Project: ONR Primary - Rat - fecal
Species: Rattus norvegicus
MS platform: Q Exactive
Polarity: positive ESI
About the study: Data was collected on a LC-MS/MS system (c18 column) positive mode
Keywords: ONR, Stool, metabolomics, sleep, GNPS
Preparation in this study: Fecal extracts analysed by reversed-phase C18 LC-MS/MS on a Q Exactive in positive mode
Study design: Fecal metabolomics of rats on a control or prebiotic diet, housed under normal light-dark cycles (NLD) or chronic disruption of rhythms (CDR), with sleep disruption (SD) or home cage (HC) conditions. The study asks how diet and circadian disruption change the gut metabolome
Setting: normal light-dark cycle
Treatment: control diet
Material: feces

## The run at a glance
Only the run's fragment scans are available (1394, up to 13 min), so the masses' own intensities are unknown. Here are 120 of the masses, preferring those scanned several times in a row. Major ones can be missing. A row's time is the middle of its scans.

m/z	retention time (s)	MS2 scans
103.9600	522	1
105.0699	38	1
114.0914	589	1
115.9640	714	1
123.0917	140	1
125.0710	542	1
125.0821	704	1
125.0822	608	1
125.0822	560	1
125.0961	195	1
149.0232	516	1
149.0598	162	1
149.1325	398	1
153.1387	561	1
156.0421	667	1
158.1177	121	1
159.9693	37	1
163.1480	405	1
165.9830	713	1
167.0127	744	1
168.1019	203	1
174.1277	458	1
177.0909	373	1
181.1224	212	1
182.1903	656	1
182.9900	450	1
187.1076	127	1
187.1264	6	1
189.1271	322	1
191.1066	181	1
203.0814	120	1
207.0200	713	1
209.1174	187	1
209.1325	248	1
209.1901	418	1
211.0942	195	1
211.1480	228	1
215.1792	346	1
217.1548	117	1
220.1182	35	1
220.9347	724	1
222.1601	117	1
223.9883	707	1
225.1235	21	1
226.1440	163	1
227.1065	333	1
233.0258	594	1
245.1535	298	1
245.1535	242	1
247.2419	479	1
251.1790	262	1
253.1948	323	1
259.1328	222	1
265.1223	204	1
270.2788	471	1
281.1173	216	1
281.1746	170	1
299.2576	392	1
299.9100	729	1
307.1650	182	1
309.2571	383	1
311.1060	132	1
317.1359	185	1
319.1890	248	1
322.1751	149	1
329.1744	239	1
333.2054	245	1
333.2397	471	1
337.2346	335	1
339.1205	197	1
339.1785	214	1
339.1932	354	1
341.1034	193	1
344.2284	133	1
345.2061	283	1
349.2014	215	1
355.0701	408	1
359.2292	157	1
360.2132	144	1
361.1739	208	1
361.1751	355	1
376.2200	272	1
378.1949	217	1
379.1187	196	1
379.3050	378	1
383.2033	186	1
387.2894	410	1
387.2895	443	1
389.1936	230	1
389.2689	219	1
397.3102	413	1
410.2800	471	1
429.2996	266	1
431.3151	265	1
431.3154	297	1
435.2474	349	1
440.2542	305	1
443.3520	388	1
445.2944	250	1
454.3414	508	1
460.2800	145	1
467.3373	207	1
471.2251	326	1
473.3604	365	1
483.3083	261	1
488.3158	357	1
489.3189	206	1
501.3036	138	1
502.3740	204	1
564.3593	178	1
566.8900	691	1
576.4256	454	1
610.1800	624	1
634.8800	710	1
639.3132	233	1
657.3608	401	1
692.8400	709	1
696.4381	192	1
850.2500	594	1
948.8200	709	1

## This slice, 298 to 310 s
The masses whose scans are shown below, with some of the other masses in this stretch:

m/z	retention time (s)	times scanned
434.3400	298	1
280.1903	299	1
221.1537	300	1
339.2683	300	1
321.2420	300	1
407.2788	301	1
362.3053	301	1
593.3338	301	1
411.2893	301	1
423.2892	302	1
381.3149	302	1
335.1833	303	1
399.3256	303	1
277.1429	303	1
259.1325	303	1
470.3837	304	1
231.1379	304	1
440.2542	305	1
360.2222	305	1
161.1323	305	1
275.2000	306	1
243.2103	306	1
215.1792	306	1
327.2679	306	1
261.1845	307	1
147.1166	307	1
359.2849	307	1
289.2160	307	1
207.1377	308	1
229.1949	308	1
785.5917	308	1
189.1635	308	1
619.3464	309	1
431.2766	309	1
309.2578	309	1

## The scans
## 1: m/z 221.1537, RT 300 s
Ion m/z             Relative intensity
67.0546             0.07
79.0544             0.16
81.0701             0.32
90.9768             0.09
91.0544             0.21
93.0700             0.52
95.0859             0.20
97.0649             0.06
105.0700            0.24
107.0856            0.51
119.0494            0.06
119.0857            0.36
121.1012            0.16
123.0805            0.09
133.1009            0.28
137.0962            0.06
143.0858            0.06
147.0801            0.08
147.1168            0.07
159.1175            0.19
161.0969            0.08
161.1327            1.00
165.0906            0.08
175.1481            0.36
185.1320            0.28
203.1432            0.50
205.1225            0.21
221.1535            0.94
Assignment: Ion formula C14H21O2+; adduct and structure open.
Fragment ions: m/z 221.1535 C14H21O2+ precursor; m/z 205.1225 C13H17O2+ (CH4 lost); m/z 203.1432 C14H19O+ (H2O lost); m/z 185.1320 C14H17+ (2 H2O lost); m/z 175.1481 C13H19+ (CH2O2 lost); m/z 165.0906 C10H13O2+ (C4H8 lost); m/z 161.1327 C12H17+ (C2H4O2 lost); m/z 161.0969 C11H13O+ (C3H8O lost); m/z 159.1175 C12H15+ (C2H6O2 lost); m/z 147.1168 C11H15+ (C3H6O2 lost); m/z 147.0801 C10H11O+ (C4H10O lost); m/z 143.0858 C11H11+; m/z 137.0962 C9H13O+ (C5H8O lost); m/z 133.1009 C10H13+ (C4H8O2 lost); m/z 123.0805 C8H11O+ (C6H10O lost); m/z 121.1012 C9H13+; m/z 119.0857 C9H11+; m/z 119.0494 C8H7O+; m/z 107.0856 C8H11+; m/z 105.0700 C8H9+; m/z 97.0649 C6H9O+; m/z 95.0859 C7H11+; m/z 93.0700 C7H9+; m/z 91.0544 C7H7+; m/z 81.0701 C6H9+; m/z 79.0544 C6H7+; m/z 67.0546 C5H7+

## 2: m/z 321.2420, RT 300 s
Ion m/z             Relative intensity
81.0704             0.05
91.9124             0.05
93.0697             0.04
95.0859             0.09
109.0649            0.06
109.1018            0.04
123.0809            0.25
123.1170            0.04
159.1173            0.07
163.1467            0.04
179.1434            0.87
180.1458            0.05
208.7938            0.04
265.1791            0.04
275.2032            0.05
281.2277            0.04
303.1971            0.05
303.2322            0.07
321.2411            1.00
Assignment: Ion formula C20H33O3+; adduct and structure open.
Fragment ions: m/z 321.2411 C20H33O3+ precursor; m/z 303.2322 C20H31O2+ (H2O lost); m/z 265.1791 C16H25O3+ (C4H8 lost); m/z 179.1434 C12H19O+; m/z 159.1173 C12H15+; m/z 123.1170 C9H15+; m/z 123.0809 C8H11O+; m/z 109.1018 C8H13+; m/z 109.0649 C7H9O+; m/z 95.0859 C7H11+; m/z 93.0697 C7H9+; m/z 81.0704 C6H9+

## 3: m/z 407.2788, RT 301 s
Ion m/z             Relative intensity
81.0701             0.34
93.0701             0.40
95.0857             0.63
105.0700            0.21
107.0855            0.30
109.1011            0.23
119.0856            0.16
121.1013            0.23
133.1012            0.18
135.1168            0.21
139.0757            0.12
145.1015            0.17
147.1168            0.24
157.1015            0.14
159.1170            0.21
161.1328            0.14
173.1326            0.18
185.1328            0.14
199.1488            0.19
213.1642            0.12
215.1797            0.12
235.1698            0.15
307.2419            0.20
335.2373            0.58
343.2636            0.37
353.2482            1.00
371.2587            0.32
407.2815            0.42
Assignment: Ion C24H39O5+, likely [M+H]+ of C24H38O5; structure open. Class: Steroids and steroid derivatives.
Fragment ions: m/z 407.2815 C24H39O5+ precursor; m/z 371.2587 C24H35O3+ (2 H2O lost); m/z 353.2482 C24H33O2+ (3 H2O lost); m/z 343.2636 C23H35O2+ (CH2O2 + H2O lost); m/z 335.2373 C24H31O+; m/z 307.2419 C23H31+; m/z 235.1698 C15H23O2+; m/z 215.1797 C16H23+; m/z 213.1642 C16H21+; m/z 199.1488 C15H19+; m/z 185.1328 C14H17+; m/z 173.1326 C13H17+; m/z 161.1328 C12H17+; m/z 159.1170 C12H15+; m/z 157.1015 C12H13+; m/z 147.1168 C11H15+; m/z 145.1015 C11H13+; m/z 139.0757 C8H11O2+; m/z 135.1168 C10H15+; m/z 133.1012 C10H13+; m/z 121.1013 C9H13+; m/z 119.0856 C9H11+; m/z 109.1011 C8H13+; m/z 107.0855 C8H11+; m/z 105.0700 C8H9+; m/z 95.0857 C7H11+; m/z 93.0701 C7H9+; m/z 81.0701 C6H9+
Candidates for C24H38O5 [M+H]+, with the chance of each: CC(CCC(=O)O)C1CCC2C3C(=O)C(O)C4CC(O)CCC4(C)C3CCC12C 0.14; 3alpha,12beta-Dihydroxy-11-oxo-5beta-cholan-24-oic Acid, CC(CCC(=O)O)C1CCC2C3CCC4CC(O)CCC4(C)C3C(=O)C(O)C12C 0.06; 7-Ketodeoxycholic acid, CC(CCC(=O)O)C1CCC2C3C(=O)CC4CC(O)CCC4(C)C3CC(O)C12C 0.04; CC(CCC(=O)O)C1CCC2C3CCC4CC(O)CCC4(C)C3CC(=O)OC12C 0.04; none of these 0.72

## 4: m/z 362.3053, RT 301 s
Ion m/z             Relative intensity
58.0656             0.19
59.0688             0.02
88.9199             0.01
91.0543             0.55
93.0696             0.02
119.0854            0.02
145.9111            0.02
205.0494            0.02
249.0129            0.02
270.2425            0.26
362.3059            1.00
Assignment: Ion formula C23H40NO2+; adduct and structure open. Class: Benzene and substituted derivatives.
Fragment ions: m/z 362.3059 C23H40NO2+ precursor; m/z 270.2425 C16H32NO2+ (C7H8 lost); m/z 119.0854 C9H11+; m/z 91.0543 C7H7+; m/z 58.0656 C3H8N+

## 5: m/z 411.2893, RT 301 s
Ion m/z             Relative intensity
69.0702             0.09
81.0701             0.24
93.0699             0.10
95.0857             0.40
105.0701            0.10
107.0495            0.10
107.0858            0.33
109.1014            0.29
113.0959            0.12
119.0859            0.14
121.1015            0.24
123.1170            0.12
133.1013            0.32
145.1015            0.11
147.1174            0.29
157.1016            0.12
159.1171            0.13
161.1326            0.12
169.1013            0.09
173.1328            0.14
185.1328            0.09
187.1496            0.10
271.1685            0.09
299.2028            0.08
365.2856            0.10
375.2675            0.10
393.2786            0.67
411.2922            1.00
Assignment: Ion formula C27H39O3+; adduct and structure open. Class: Steroids and steroid derivatives.
Fragment ions: m/z 411.2922 C27H39O3+ precursor; m/z 393.2786 C27H37O2+ (H2O lost); m/z 375.2675 C27H35O+ (2 H2O lost); m/z 365.2856 C26H37O+ (CH2O2 lost); m/z 271.1685 C18H23O2+; m/z 185.1328 C14H17+; m/z 173.1328 C13H17+; m/z 169.1013 C13H13+; m/z 161.1326 C12H17+; m/z 159.1171 C12H15+; m/z 157.1016 C12H13+; m/z 147.1174 C11H15+; m/z 145.1015 C11H13+; m/z 133.1013 C10H13+; m/z 123.1170 C9H15+; m/z 121.1015 C9H13+; m/z 119.0859 C9H11+; m/z 113.0959 C7H13O+; m/z 109.1014 C8H13+; m/z 107.0858 C8H11+; m/z 107.0495 C7H7O+; m/z 105.0701 C8H9+; m/z 95.0857 C7H11+; m/z 93.0699 C7H9+; m/z 81.0701 C6H9+; m/z 69.0702 C5H9+

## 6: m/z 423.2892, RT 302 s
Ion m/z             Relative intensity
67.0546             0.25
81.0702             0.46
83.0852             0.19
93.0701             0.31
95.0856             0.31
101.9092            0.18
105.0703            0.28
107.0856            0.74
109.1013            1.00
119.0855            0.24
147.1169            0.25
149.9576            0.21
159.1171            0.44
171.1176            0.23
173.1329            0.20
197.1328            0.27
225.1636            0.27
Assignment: Tentative composition C28H39O3+.
Fragment ions: m/z 225.1636 C17H21+; m/z 197.1328 C15H17+; m/z 173.1329 C13H17+; m/z 171.1176 C13H15+; m/z 159.1171 C12H15+; m/z 147.1169 C11H15+; m/z 119.0855 C9H11+; m/z 109.1013 C8H13+; m/z 107.0856 C8H11+; m/z 105.0703 C8H9+; m/z 95.0856 C7H11+; m/z 93.0701 C7H9+; m/z 83.0852 C6H11+; m/z 81.0702 C6H9+; m/z 67.0546 C5H7+

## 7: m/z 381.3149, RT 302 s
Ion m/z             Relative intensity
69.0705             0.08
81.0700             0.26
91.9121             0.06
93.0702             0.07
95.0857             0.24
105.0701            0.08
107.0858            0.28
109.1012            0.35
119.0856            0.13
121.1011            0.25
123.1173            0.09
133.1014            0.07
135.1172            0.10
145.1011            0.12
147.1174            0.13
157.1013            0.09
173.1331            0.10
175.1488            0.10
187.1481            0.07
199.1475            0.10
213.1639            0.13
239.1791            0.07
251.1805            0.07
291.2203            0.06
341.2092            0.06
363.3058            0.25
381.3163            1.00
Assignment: Ion formula C27H41O+; adduct and structure open. Class: Steroids and steroid derivatives.
Fragment ions: m/z 381.3163 C27H41O+ precursor; m/z 363.3058 C27H39+ (H2O lost); m/z 251.1805 C19H23+; m/z 239.1791 C18H23+; m/z 213.1639 C16H21+; m/z 199.1475 C15H19+; m/z 187.1481 C14H19+; m/z 175.1488 C13H19+; m/z 173.1331 C13H17+; m/z 157.1013 C12H13+; m/z 147.1174 C11H15+; m/z 145.1011 C11H13+; m/z 135.1172 C10H15+; m/z 133.1014 C10H13+; m/z 123.1173 C9H15+; m/z 121.1011 C9H13+; m/z 119.0856 C9H11+; m/z 109.1012 C8H13+; m/z 107.0858 C8H11+; m/z 105.0701 C8H9+; m/z 95.0857 C7H11+; m/z 93.0702 C7H9+; m/z 81.0700 C6H9+; m/z 69.0705 C5H9+

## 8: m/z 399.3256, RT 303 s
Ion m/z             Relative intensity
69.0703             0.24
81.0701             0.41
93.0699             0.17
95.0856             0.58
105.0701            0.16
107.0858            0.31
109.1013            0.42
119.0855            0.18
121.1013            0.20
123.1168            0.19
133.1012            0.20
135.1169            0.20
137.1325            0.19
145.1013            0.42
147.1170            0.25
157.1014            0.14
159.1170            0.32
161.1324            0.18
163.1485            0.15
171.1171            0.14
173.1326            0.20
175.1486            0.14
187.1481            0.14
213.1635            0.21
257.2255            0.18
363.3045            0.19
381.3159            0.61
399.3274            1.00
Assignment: Ion formula C27H43O2+; adduct and structure open. Class: Steroids and steroid derivatives.
Fragment ions: m/z 399.3274 C27H43O2+ precursor; m/z 381.3159 C27H41O+ (H2O lost); m/z 363.3045 C27H39+ (2 H2O lost); m/z 257.2255 C19H29+; m/z 213.1635 C16H21+; m/z 187.1481 C14H19+; m/z 175.1486 C13H19+; m/z 173.1326 C13H17+; m/z 171.1171 C13H15+; m/z 163.1485 C12H19+; m/z 161.1324 C12H17+; m/z 159.1170 C12H15+; m/z 157.1014 C12H13+; m/z 147.1170 C11H15+; m/z 145.1013 C11H13+; m/z 137.1325 C10H17+; m/z 135.1169 C10H15+; m/z 133.1012 C10H13+; m/z 123.1168 C9H15+; m/z 121.1013 C9H13+; m/z 119.0855 C9H11+; m/z 109.1013 C8H13+; m/z 107.0858 C8H11+; m/z 105.0701 C8H9+; m/z 95.0856 C7H11+; m/z 93.0699 C7H9+; m/z 81.0701 C6H9+; m/z 69.0703 C5H9+

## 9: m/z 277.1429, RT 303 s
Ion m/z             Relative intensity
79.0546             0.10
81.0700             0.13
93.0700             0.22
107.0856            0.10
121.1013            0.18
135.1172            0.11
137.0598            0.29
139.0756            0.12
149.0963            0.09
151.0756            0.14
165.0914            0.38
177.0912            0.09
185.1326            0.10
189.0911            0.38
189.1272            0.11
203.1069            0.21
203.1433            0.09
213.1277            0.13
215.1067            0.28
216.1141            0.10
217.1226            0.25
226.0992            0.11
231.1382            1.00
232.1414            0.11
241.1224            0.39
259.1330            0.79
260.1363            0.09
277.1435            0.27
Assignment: Ion formula C16H21O4+; adduct and structure open.
Fragment ions: m/z 277.1435 C16H21O4+ precursor; m/z 259.1330 C16H19O3+ (H2O lost); m/z 241.1224 C16H17O2+ (2 H2O lost); m/z 231.1382 C15H19O2+ (CH2O2 lost); m/z 226.0992 C15H14O2+•; m/z 217.1226 C14H17O2+ (C2H4O2 lost); m/z 215.1067 C14H15O2+ (C2H6O2 lost); m/z 213.1277 C15H17O+ (CH2O2 + H2O lost); m/z 203.1433 C14H19O+ (C2H2O3 lost); m/z 203.1069 C13H15O2+ (C3H6O2 lost); m/z 189.1272 C13H17O+ (C3H4O3 lost); m/z 189.0911 C12H13O2+ (C4H8O2 lost); m/z 185.1326 C14H17+ (C2H4O4 lost); m/z 177.0912 C11H13O2+; m/z 165.0914 C10H13O2+; m/z 151.0756 C9H11O2+; m/z 149.0963 C10H13O+; m/z 139.0756 C8H11O2+; m/z 137.0598 C8H9O2+; m/z 135.1172 C10H15+; m/z 121.1013 C9H13+; m/z 107.0856 C8H11+; m/z 93.0700 C7H9+; m/z 81.0700 C6H9+; m/z 79.0546 C6H7+

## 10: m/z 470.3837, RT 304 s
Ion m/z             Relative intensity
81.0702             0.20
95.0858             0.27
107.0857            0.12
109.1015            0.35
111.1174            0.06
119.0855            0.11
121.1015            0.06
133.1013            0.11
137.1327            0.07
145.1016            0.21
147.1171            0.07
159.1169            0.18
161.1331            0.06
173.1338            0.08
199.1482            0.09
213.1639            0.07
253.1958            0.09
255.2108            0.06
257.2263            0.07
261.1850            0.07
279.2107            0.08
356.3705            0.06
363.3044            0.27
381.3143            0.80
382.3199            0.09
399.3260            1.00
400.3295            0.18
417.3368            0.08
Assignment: Ion C27H52NO5+, likely [M+NH4]+ of C27H48O5; structure open. Class: Steroids and steroid derivatives.
Fragment ions: m/z 417.3368 C27H45O3+ (2 H2O + NH3 lost); m/z 399.3260 C27H43O2+; m/z 381.3143 C27H41O+; m/z 257.2263 C19H29+; m/z 255.2108 C19H27+; m/z 253.1958 C19H25+; m/z 213.1639 C16H21+; m/z 199.1482 C15H19+; m/z 161.1331 C12H17+; m/z 159.1169 C12H15+; m/z 147.1171 C11H15+; m/z 145.1016 C11H13+; m/z 137.1327 C10H17+; m/z 133.1013 C10H13+; m/z 121.1015 C9H13+; m/z 119.0855 C9H11+; m/z 111.1174 C8H15+; m/z 109.1015 C8H13+; m/z 107.0857 C8H11+; m/z 95.0858 C7H11+; m/z 81.0702 C6H9+
Candidates for C27H48O5 [M+NH4]+, with the chance of each: 5beta-Bufol, CC(CCCC(C)(O)CO)C1CCC2C3C(O)CC4CC(O)CCC4(C)C3CC(O)C12C 0.09; 5alpha-cholestan-3beta,6alpha,8beta,15alpha,24S-triol, CC(C)C(O)CCC(C)C1CC(O)C2C1(C)CCC1C3(C)CCC(O)CC3C(O)CC12O 0.06; none of these 0.85

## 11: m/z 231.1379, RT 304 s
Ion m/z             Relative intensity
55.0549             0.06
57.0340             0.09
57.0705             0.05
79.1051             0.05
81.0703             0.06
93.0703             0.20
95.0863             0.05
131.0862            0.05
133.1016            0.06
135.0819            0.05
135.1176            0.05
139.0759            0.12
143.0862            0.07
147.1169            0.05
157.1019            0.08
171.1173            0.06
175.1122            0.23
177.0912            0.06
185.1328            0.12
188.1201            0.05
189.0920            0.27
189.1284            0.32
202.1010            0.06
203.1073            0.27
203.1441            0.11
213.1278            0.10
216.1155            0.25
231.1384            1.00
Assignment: Ion formula C15H19O2+; adduct and structure open.
Fragment ions: m/z 231.1384 C15H19O2+ precursor; m/z 216.1155 C14H16O2+•; m/z 213.1278 C15H17O+ (H2O lost); m/z 203.1441 C14H19O+ (CO lost); m/z 203.1073 C13H15O2+ (C2H4 lost); m/z 189.1284 C13H17O+ (C2H2O lost); m/z 189.0920 C12H13O2+ (C3H6 lost); m/z 188.1201 C13H16O+•; m/z 185.1328 C14H17+ (CH2O2 lost); m/z 177.0912 C11H13O2+ (C4H6 lost); m/z 175.1122 C12H15O+ (C3H4O lost); m/z 171.1173 C13H15+ (C2H4O2 lost); m/z 157.1019 C12H13+ (C3H6O2 lost); m/z 147.1169 C11H15+ (C4H4O2 lost); m/z 143.0862 C11H11+ (C4H8O2 lost); m/z 139.0759 C8H11O2+ (C7H8 lost); m/z 135.1176 C10H15+ (C5H4O2 lost); m/z 133.1016 C10H13+ (C5H6O2 lost); m/z 131.0862 C10H11+; m/z 95.0863 C7H11+; m/z 93.0703 C7H9+; m/z 81.0703 C6H9+; m/z 57.0705 C4H9+; m/z 57.0340 C3H5O+; m/z 55.0549 C4H7+

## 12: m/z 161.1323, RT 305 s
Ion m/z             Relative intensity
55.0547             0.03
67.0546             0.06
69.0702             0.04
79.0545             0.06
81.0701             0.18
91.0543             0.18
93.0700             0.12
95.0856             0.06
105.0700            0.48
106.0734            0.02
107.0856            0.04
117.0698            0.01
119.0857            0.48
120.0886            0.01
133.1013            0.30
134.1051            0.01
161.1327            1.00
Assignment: Ion formula C12H17+; adduct and structure open.
Fragment ions: m/z 161.1327 C12H17+ precursor; m/z 133.1013 C10H13+ (C2H4 lost); m/z 119.0857 C9H11+ (C3H6 lost); m/z 107.0856 C8H11+ (C4H6 lost); m/z 105.0700 C8H9+ (C4H8 lost); m/z 95.0856 C7H11+ (C5H6 lost); m/z 93.0700 C7H9+ (C5H8 lost); m/z 91.0543 C7H7+ (C5H10 lost); m/z 81.0701 C6H9+ (C6H8 lost); m/z 79.0545 C6H7+ (C6H10 lost); m/z 69.0702 C5H9+ (C7H8 lost); m/z 67.0546 C5H7+ (C7H10 lost); m/z 55.0547 C4H7+

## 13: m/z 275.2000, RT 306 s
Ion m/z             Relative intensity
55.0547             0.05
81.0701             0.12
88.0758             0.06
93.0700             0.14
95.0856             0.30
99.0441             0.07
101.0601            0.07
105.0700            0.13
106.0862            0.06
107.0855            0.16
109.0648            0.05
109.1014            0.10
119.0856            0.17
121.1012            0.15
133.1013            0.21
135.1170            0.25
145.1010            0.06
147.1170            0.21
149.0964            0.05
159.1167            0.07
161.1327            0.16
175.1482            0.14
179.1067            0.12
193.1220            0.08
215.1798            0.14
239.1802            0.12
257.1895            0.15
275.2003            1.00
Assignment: Ion formula C18H27O2+; adduct and structure open.
Fragment ions: m/z 275.2003 C18H27O2+ precursor; m/z 257.1895 C18H25O+ (H2O lost); m/z 239.1802 C18H23+ (2 H2O lost); m/z 215.1798 C16H23+ (C2H4O2 lost); m/z 193.1220 C12H17O2+ (C6H10 lost); m/z 179.1067 C11H15O2+ (C7H12 lost); m/z 175.1482 C13H19+; m/z 161.1327 C12H17+; m/z 159.1167 C12H15+; m/z 149.0964 C10H13O+; m/z 147.1170 C11H15+; m/z 145.1010 C11H13+; m/z 135.1170 C10H15+; m/z 133.1013 C10H13+; m/z 121.1012 C9H13+; m/z 119.0856 C9H11+; m/z 109.1014 C8H13+; m/z 109.0648 C7H9O+; m/z 107.0855 C8H11+; m/z 105.0700 C8H9+; m/z 101.0601 C5H9O2+; m/z 99.0441 C5H7O2+; m/z 95.0856 C7H11+; m/z 93.0700 C7H9+; m/z 81.0701 C6H9+; m/z 55.0547 C4H7+

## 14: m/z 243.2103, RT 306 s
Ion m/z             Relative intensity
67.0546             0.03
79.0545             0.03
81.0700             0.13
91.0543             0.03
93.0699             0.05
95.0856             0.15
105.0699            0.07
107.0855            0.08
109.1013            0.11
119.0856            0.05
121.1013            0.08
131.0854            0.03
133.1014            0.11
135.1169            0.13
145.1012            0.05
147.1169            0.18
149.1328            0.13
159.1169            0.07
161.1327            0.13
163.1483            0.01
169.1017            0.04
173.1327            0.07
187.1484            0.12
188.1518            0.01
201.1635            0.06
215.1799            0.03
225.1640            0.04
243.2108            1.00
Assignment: Ion formula C18H27+; adduct and structure open.
Fragment ions: m/z 243.2108 C18H27+ precursor; m/z 215.1799 C16H23+ (C2H4 lost); m/z 201.1635 C15H21+ (C3H6 lost); m/z 187.1484 C14H19+ (C4H8 lost); m/z 173.1327 C13H17+ (C5H10 lost); m/z 163.1483 C12H19+ (C6H8 lost); m/z 161.1327 C12H17+ (C6H10 lost); m/z 159.1169 C12H15+ (C6H12 lost); m/z 149.1328 C11H17+ (C7H10 lost); m/z 147.1169 C11H15+ (C7H12 lost); m/z 145.1012 C11H13+ (C7H14 lost); m/z 135.1169 C10H15+; m/z 133.1014 C10H13+; m/z 131.0854 C10H11+; m/z 121.1013 C9H13+; m/z 119.0856 C9H11+; m/z 109.1013 C8H13+; m/z 107.0855 C8H11+; m/z 105.0699 C8H9+; m/z 95.0856 C7H11+; m/z 93.0699 C7H9+; m/z 91.0543 C7H7+; m/z 81.0700 C6H9+; m/z 79.0545 C6H7+; m/z 67.0546 C5H7+

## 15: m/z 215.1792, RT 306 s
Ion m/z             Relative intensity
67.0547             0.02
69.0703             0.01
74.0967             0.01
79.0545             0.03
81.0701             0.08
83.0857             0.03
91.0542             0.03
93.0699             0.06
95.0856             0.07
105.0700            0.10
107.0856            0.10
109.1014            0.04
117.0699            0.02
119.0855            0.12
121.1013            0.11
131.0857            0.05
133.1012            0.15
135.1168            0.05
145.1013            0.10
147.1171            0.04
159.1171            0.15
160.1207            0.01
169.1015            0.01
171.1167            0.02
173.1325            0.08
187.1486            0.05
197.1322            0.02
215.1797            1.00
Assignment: Ion formula C16H23+; adduct and structure open. Possibly formed in the source.
Fragment ions: m/z 215.1797 C16H23+ precursor; m/z 187.1486 C14H19+ (C2H4 lost); m/z 173.1325 C13H17+ (C3H6 lost); m/z 171.1167 C13H15+ (C3H8 lost); m/z 159.1171 C12H15+ (C4H8 lost); m/z 147.1171 C11H15+ (C5H8 lost); m/z 145.1013 C11H13+ (C5H10 lost); m/z 135.1168 C10H15+ (C6H8 lost); m/z 133.1012 C10H13+ (C6H10 lost); m/z 131.0857 C10H11+ (C6H12 lost); m/z 121.1013 C9H13+ (C7H10 lost); m/z 119.0855 C9H11+ (C7H12 lost); m/z 117.0699 C9H9+ (C7H14 lost); m/z 109.1014 C8H13+; m/z 107.0856 C8H11+; m/z 105.0700 C8H9+; m/z 95.0856 C7H11+; m/z 93.0699 C7H9+; m/z 91.0542 C7H7+; m/z 83.0857 C6H11+; m/z 81.0701 C6H9+; m/z 79.0545 C6H7+; m/z 69.0703 C5H9+; m/z 67.0547 C5H7+

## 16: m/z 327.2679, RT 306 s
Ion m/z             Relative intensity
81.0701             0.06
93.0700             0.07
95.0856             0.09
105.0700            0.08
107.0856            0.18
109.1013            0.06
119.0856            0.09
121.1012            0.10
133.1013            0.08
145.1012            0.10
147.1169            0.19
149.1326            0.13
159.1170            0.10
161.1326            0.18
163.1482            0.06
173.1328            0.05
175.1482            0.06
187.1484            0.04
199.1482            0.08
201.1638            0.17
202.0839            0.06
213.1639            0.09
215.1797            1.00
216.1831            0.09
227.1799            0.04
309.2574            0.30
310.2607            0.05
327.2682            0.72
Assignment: Ion formula C23H35O+; adduct and structure open. Class: Steroids and steroid derivatives.
Fragment ions: m/z 327.2682 C23H35O+ precursor; m/z 309.2574 C23H33+ (H2O lost); m/z 215.1797 C16H23+; m/z 213.1639 C16H21+; m/z 201.1638 C15H21+; m/z 199.1482 C15H19+; m/z 187.1484 C14H19+; m/z 175.1482 C13H19+; m/z 173.1328 C13H17+; m/z 163.1482 C12H19+; m/z 161.1326 C12H17+; m/z 159.1170 C12H15+; m/z 149.1326 C11H17+; m/z 147.1169 C11H15+; m/z 145.1012 C11H13+; m/z 133.1013 C10H13+; m/z 121.1012 C9H13+; m/z 119.0856 C9H11+; m/z 109.1013 C8H13+; m/z 107.0856 C8H11+; m/z 105.0700 C8H9+; m/z 95.0856 C7H11+; m/z 93.0700 C7H9+; m/z 81.0701 C6H9+

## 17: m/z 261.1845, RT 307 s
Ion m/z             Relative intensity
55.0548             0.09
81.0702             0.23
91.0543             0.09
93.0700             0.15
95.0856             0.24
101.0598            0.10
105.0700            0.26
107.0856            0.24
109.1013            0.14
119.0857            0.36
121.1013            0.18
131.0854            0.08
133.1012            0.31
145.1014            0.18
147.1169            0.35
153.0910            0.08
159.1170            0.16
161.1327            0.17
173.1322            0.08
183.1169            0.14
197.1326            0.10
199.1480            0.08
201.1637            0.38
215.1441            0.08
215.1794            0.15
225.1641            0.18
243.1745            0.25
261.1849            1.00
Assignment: Ion formula C17H25O2+; adduct and structure open.
Fragment ions: m/z 261.1849 C17H25O2+ precursor; m/z 243.1745 C17H23O+ (H2O lost); m/z 225.1641 C17H21+ (2 H2O lost); m/z 215.1794 C16H23+ (CH2O2 lost); m/z 215.1441 C15H19O+ (C2H6O lost); m/z 201.1637 C15H21+ (C2H4O2 lost); m/z 199.1480 C15H19+ (C2H6O2 lost); m/z 197.1326 C15H17+; m/z 183.1169 C14H15+; m/z 173.1322 C13H17+ (C4H8O2 lost); m/z 161.1327 C12H17+; m/z 159.1170 C12H15+; m/z 153.0910 C9H13O2+; m/z 147.1169 C11H15+; m/z 145.1014 C11H13+; m/z 133.1012 C10H13+; m/z 131.0854 C10H11+; m/z 121.1013 C9H13+; m/z 119.0857 C9H11+; m/z 109.1013 C8H13+; m/z 107.0856 C8H11+; m/z 105.0700 C8H9+; m/z 101.0598 C5H9O2+; m/z 95.0856 C7H11+; m/z 93.0700 C7H9+; m/z 91.0543 C7H7+; m/z 81.0702 C6H9+; m/z 55.0548 C4H7+

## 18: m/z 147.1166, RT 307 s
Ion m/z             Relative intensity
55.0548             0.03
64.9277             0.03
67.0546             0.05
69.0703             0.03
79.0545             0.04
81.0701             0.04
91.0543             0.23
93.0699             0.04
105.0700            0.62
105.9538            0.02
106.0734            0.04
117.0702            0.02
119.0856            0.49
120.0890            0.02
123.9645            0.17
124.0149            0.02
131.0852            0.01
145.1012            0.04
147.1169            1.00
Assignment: Ion formula C11H15+; adduct and structure open.
Fragment ions: m/z 147.1169 C11H15+ precursor; m/z 119.0856 C9H11+ (C2H4 lost); m/z 105.0700 C8H9+ (C3H6 lost); m/z 93.0699 C7H9+ (C4H6 lost); m/z 91.0543 C7H7+ (C4H8 lost); m/z 81.0701 C6H9+ (C5H6 lost); m/z 79.0545 C6H7+ (C5H8 lost); m/z 69.0703 C5H9+ (C6H6 lost); m/z 67.0546 C5H7+ (C6H8 lost); m/z 55.0548 C4H7+ (C7H8 lost)

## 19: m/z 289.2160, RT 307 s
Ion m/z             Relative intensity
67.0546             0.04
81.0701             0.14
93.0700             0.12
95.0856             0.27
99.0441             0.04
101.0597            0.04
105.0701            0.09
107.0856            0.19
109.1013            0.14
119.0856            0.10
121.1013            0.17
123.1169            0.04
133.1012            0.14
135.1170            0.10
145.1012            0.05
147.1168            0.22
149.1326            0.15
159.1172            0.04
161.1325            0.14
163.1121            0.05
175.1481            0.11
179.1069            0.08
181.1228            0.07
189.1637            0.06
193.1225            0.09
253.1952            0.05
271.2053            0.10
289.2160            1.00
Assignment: Ion formula C19H29O2+; adduct and structure open.
Fragment ions: m/z 289.2160 C19H29O2+ precursor; m/z 271.2053 C19H27O+ (H2O lost); m/z 253.1952 C19H25+ (2 H2O lost); m/z 193.1225 C12H17O2+ (C7H12 lost); m/z 189.1637 C14H21+; m/z 181.1228 C11H17O2+; m/z 179.1069 C11H15O2+; m/z 175.1481 C13H19+; m/z 163.1121 C11H15O+; m/z 161.1325 C12H17+; m/z 159.1172 C12H15+; m/z 149.1326 C11H17+; m/z 147.1168 C11H15+; m/z 145.1012 C11H13+; m/z 135.1170 C10H15+; m/z 133.1012 C10H13+; m/z 123.1169 C9H15+; m/z 121.1013 C9H13+; m/z 119.0856 C9H11+; m/z 109.1013 C8H13+; m/z 107.0856 C8H11+; m/z 105.0701 C8H9+; m/z 101.0597 C5H9O2+; m/z 99.0441 C5H7O2+; m/z 95.0856 C7H11+; m/z 93.0700 C7H9+; m/z 81.0701 C6H9+; m/z 67.0546 C5H7+

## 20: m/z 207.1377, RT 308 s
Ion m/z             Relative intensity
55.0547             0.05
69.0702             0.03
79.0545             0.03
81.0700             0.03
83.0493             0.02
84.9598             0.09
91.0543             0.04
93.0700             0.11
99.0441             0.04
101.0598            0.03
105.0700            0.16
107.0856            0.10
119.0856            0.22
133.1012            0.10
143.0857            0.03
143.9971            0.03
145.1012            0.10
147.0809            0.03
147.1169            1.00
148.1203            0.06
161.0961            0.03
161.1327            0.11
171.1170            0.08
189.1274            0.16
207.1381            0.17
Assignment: Ion formula C13H19O2+; adduct and structure open.
Fragment ions: m/z 207.1381 C13H19O2+ precursor; m/z 189.1274 C13H17O+ (H2O lost); m/z 171.1170 C13H15+ (2 H2O lost); m/z 161.1327 C12H17+ (CH2O2 lost); m/z 147.1169 C11H15+ (C2H4O2 lost); m/z 145.1012 C11H13+ (C2H6O2 lost); m/z 133.1012 C10H13+ (C3H6O2 lost); m/z 119.0856 C9H11+ (C4H8O2 lost); m/z 107.0856 C8H11+; m/z 105.0700 C8H9+; m/z 93.0700 C7H9+; m/z 55.0547 C4H7+

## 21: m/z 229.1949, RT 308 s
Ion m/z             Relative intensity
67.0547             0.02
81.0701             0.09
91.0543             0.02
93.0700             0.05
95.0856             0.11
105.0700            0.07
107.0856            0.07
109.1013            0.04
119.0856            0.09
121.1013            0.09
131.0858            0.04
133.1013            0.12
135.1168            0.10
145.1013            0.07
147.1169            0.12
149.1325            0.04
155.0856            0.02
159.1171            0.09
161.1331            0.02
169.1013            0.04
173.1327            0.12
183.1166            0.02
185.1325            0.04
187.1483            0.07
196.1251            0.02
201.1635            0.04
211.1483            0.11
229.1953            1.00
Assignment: Ion formula C17H25+; adduct and structure open.
Fragment ions: m/z 229.1953 C17H25+ precursor; m/z 201.1635 C15H21+ (C2H4 lost); m/z 187.1483 C14H19+ (C3H6 lost); m/z 185.1325 C14H17+ (C3H8 lost); m/z 173.1327 C13H17+ (C4H8 lost); m/z 161.1331 C12H17+ (C5H8 lost); m/z 159.1171 C12H15+ (C5H10 lost); m/z 149.1325 C11H17+ (C6H8 lost); m/z 147.1169 C11H15+ (C6H10 lost); m/z 145.1013 C11H13+ (C6H12 lost); m/z 135.1168 C10H15+ (C7H10 lost); m/z 133.1013 C10H13+ (C7H12 lost); m/z 131.0858 C10H11+ (C7H14 lost); m/z 121.1013 C9H13+; m/z 119.0856 C9H11+; m/z 109.1013 C8H13+; m/z 107.0856 C8H11+; m/z 105.0700 C8H9+; m/z 95.0856 C7H11+; m/z 93.0700 C7H9+; m/z 91.0543 C7H7+; m/z 81.0701 C6H9+; m/z 67.0547 C5H7+

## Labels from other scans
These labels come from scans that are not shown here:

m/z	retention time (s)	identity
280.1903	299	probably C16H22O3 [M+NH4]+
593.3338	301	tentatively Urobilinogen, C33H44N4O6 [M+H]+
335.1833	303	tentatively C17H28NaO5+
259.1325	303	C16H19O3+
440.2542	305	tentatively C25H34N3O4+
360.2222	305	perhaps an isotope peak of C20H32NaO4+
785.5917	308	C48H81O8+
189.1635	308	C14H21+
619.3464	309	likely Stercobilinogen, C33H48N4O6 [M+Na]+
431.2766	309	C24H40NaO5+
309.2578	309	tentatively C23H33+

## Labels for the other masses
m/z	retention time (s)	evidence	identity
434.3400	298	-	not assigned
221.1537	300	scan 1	C14H21O2+
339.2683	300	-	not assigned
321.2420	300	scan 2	C20H33O3+
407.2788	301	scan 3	probably C24H38O5 [M+H]+
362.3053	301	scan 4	C23H40NO2+
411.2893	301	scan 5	C27H39O3+
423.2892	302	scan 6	tentatively C28H39O3+
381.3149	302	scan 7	C27H41O+
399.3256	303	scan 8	C27H43O2+
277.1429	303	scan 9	C16H21O4+
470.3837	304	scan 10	probably C27H48O5 [M+NH4]+
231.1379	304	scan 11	C15H19O2+
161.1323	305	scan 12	C12H17+
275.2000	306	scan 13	C18H27O2+
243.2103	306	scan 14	C18H27+
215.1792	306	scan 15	C16H23+
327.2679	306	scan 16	C23H35O+
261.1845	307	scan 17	C17H25O2+
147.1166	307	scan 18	C11H15+
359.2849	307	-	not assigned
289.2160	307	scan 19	C19H29O2+
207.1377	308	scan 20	C13H19O2+
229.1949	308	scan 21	C17H25+